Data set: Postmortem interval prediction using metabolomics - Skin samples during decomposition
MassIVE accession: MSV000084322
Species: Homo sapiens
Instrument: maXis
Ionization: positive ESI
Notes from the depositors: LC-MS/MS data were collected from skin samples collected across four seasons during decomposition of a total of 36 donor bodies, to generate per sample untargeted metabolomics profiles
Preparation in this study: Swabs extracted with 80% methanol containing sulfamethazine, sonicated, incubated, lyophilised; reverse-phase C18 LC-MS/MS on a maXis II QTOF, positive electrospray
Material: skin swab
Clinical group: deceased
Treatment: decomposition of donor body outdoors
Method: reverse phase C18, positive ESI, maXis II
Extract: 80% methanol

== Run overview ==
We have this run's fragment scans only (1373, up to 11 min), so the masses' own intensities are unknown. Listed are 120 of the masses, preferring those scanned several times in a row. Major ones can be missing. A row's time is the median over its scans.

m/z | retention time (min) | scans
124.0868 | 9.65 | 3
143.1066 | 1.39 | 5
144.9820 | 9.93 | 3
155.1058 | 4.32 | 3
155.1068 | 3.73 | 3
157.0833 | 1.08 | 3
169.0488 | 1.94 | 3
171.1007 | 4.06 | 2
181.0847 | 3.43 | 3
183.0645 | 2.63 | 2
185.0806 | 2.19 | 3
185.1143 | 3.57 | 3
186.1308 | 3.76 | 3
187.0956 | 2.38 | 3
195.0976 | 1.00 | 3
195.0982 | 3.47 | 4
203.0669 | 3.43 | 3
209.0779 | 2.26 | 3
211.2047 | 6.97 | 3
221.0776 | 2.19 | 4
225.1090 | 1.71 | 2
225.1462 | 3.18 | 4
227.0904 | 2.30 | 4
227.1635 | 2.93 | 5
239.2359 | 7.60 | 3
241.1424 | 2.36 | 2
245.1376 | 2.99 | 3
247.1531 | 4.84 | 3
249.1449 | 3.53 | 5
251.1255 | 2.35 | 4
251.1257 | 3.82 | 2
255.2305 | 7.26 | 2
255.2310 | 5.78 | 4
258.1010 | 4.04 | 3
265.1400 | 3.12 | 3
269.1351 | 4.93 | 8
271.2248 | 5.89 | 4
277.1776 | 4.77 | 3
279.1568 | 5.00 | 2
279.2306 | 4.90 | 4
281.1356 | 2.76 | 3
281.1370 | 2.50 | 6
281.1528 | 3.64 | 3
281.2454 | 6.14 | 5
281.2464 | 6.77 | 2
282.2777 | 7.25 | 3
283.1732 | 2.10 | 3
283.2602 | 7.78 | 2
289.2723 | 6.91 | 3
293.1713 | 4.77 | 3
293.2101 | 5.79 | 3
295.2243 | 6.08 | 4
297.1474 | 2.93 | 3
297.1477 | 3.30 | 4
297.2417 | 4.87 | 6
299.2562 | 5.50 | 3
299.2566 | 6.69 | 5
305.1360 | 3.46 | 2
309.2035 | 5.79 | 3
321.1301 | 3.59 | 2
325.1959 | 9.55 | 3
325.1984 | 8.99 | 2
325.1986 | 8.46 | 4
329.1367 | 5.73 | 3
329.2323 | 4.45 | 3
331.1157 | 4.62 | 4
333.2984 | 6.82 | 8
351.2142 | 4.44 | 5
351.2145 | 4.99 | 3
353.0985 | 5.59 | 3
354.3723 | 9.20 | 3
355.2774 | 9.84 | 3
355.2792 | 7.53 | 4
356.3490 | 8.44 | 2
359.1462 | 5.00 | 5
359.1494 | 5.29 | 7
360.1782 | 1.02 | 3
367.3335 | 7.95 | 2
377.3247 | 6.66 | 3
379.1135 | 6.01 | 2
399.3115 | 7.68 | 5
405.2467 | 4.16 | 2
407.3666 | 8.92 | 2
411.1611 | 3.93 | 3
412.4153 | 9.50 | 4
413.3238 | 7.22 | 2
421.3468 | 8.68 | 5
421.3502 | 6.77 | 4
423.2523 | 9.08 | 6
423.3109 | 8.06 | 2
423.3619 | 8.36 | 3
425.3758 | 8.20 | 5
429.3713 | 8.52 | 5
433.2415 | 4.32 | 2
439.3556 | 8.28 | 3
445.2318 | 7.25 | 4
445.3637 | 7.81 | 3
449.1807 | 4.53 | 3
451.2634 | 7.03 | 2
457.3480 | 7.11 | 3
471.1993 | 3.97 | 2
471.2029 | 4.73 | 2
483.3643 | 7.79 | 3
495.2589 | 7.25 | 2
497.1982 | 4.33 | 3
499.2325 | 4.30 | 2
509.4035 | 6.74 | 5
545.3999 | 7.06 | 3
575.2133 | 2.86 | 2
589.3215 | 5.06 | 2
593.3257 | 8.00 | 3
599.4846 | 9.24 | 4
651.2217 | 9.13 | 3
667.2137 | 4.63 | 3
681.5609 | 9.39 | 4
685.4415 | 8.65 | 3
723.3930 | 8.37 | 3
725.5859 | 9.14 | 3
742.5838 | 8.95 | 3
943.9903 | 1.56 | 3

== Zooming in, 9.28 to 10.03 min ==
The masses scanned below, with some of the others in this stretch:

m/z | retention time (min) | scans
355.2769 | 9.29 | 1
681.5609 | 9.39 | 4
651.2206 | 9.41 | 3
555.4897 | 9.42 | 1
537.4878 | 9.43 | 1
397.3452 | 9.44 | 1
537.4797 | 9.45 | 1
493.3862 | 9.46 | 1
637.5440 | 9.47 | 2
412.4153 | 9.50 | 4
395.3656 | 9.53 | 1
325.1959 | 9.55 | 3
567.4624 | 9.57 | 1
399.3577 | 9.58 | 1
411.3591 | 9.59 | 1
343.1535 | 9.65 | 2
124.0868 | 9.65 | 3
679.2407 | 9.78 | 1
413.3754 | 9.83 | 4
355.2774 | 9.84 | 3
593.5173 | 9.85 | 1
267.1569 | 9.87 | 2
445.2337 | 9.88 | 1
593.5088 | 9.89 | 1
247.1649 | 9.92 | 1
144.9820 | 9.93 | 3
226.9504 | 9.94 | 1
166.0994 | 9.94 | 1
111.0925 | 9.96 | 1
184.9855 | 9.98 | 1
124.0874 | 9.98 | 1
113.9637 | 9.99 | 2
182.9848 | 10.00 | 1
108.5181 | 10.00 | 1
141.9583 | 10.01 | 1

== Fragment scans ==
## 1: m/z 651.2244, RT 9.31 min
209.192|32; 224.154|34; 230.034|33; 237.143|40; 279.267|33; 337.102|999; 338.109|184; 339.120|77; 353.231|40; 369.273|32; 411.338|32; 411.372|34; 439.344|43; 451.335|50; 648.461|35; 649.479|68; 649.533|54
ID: Tentative composition C36H36NaO10+. A better scan would help confirm this. Confidence 0.74.

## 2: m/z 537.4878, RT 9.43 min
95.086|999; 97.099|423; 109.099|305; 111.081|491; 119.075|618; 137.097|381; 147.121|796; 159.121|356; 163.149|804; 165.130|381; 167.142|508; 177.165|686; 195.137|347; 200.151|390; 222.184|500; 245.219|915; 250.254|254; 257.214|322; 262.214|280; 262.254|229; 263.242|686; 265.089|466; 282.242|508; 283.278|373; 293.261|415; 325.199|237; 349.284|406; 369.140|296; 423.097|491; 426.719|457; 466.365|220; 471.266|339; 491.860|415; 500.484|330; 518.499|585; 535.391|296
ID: Tentative composition C34H65O4+. This ion alone may not settle the call.

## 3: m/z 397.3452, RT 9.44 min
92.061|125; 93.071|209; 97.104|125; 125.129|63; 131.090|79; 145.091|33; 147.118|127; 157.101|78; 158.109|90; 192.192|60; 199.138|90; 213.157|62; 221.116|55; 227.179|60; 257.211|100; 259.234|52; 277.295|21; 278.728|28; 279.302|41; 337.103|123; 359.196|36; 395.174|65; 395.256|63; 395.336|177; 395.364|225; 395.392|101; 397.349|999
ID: Tentative composition C28H45O+. A better scan would help confirm this.

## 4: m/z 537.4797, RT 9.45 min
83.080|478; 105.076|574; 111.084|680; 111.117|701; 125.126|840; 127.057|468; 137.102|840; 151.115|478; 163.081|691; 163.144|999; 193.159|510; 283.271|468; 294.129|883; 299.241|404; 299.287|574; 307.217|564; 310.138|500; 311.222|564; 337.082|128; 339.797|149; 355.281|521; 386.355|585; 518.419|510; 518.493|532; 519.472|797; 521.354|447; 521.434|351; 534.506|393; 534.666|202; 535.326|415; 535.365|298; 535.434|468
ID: Mass differences fit H2O to 519.472. By mass alone: 111.117 C8H15+. Formula: undetermined. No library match.

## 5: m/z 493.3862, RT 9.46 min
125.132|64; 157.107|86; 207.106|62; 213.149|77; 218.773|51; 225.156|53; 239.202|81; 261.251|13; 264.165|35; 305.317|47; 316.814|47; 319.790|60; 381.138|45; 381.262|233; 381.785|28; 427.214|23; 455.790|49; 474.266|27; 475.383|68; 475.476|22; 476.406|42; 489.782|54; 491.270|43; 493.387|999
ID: Tentative composition C28H54NaO5+. A better scan would help confirm this.

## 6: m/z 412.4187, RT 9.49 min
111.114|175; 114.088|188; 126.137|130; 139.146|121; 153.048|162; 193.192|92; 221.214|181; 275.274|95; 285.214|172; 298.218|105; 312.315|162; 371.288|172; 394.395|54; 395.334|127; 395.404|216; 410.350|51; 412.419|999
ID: Tentative composition C26H54NO2+. A better scan would help confirm this.

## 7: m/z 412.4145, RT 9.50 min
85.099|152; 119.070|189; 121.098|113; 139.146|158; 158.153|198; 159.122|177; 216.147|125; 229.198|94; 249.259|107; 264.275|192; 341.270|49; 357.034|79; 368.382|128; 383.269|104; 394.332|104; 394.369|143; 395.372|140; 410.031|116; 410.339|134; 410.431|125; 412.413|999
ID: Tentative composition C26H54NO2+. A better scan would help confirm this. Much of the strong signal is not assigned to this ion.

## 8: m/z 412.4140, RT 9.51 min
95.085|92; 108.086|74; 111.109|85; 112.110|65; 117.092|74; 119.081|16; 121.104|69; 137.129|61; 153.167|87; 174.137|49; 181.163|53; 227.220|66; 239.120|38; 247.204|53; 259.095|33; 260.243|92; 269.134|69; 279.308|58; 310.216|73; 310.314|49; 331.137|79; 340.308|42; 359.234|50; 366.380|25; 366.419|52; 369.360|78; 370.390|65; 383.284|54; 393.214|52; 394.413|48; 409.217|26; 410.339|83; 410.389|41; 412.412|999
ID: Tentative composition C26H54NO2+. A better scan would help confirm this.

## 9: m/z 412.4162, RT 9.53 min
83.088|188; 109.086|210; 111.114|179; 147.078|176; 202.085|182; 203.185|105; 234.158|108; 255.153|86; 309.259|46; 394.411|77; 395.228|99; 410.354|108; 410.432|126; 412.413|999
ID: Tentative composition C26H54NO2+. A better scan would help confirm this.

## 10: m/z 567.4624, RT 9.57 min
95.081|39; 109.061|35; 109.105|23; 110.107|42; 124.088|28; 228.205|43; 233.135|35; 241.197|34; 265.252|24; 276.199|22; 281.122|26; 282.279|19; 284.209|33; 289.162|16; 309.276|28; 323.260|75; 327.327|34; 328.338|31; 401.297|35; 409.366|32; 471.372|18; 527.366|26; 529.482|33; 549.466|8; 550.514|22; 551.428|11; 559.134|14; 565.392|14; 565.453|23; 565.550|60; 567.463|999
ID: Tentative composition C32H64NaO6+. This ion alone may not settle the call.

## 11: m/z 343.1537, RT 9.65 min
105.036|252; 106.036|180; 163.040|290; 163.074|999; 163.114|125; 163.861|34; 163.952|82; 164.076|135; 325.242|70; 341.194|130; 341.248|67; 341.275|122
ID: [M+H]+ of C20H22O5, probably Di(propylene glycol) dibenzoate, CC(COCC(C)OC(=O)c1ccccc1)OC(=O)c1ccccc1. A better scan would help confirm this. Confidence 0.77.
Fragment ions: 163.074 C10H11O2+ (piece *CC(C)OC(=O)c1ccccc1); 163.040 C9H7O3+
Structure candidates for C20H22O5 [M+H]+, most likely first: Di(propylene glycol) dibenzoate, CC(COCC(C)OC(=O)c1ccccc1)OC(=O)c1ccccc1 (77%); something else (23%)

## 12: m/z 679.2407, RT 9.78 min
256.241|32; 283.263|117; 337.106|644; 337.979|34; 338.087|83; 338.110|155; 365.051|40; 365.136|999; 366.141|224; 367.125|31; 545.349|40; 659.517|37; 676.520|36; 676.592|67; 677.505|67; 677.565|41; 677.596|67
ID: Ranked ion formulas (unconfirmed): C29H43O18+, score 0.31. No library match.

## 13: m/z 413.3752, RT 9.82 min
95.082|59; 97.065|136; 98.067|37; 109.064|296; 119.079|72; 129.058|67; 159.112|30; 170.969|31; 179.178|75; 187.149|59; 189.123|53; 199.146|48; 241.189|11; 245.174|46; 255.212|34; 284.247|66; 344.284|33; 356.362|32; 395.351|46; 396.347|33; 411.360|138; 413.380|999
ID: Tentative composition C29H49O+. A better scan would help confirm this.

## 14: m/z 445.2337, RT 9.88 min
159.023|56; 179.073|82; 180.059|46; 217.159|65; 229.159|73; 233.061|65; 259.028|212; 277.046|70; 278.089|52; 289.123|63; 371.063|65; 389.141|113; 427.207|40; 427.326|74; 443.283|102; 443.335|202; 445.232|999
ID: Tentative composition C20H39NaO7P+. A better scan would help confirm this.

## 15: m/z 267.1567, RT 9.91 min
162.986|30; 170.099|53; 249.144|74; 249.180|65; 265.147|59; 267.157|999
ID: Ion formula C13H24NaO4+; adduct and structure open. A better scan would help confirm this.

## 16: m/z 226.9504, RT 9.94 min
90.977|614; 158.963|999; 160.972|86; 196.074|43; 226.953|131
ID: Likely salt cluster ion. A better scan would help confirm this. Confidence 0.95.

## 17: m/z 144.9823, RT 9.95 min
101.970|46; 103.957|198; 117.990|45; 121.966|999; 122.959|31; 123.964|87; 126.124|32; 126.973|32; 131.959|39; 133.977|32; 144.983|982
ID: Likely inorganic or metal-containing ion. Confidence 0.80.

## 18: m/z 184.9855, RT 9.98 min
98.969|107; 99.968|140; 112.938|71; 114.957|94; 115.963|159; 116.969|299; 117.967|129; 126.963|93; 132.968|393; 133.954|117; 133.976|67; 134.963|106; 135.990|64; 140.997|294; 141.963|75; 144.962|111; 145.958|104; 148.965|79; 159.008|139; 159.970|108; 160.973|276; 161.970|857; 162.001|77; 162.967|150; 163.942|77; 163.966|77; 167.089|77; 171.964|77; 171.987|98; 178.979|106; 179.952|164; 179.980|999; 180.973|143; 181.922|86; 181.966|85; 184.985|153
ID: Likely inorganic or metal-containing ion. A better scan would help confirm this. Confidence 0.78.

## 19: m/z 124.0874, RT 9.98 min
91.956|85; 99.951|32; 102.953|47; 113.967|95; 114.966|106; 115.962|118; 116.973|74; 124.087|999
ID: Tentative composition C6H10N3+. A better scan would help confirm this.

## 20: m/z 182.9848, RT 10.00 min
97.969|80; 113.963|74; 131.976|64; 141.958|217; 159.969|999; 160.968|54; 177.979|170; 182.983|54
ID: Likely inorganic or metal-containing ion. Confidence 0.80.

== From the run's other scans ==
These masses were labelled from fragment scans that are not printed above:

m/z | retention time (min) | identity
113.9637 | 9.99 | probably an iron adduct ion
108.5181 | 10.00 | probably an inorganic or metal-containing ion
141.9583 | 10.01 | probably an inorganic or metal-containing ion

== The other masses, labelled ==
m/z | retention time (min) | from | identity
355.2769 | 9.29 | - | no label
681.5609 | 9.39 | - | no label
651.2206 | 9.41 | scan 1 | tentatively C36H36NaO10+
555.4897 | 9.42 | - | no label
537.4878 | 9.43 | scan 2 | tentatively C34H65O4+
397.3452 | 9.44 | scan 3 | tentatively C28H45O+
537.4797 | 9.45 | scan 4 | no label
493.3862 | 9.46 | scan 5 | tentatively C28H54NaO5+
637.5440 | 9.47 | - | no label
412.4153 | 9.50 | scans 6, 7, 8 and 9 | tentatively C26H54NO2+
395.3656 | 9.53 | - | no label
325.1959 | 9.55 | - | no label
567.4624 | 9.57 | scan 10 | tentatively C32H64NaO6+
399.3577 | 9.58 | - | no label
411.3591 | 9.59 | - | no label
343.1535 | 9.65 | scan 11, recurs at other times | likely Di(propylene glycol) dibenzoate, C20H22O5 [M+H]+, usually a lab contaminant (perhaps background, or a peak's tail)
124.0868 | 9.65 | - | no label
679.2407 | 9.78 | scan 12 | no label
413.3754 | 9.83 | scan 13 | tentatively C29H49O+
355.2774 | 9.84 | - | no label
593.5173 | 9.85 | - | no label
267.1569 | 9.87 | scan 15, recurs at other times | probably C13H24NaO4+ (perhaps background, or a peak's tail)
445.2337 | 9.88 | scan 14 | tentatively C20H39NaO7P+
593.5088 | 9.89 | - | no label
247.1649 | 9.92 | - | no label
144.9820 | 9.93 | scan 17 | probably an inorganic or metal-containing ion
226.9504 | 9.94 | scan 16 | probably a salt cluster ion
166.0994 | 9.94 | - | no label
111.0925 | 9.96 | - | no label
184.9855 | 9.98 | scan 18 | probably an inorganic or metal-containing ion
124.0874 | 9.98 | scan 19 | tentatively C6H10N3+
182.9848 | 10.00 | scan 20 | probably an inorganic or metal-containing ion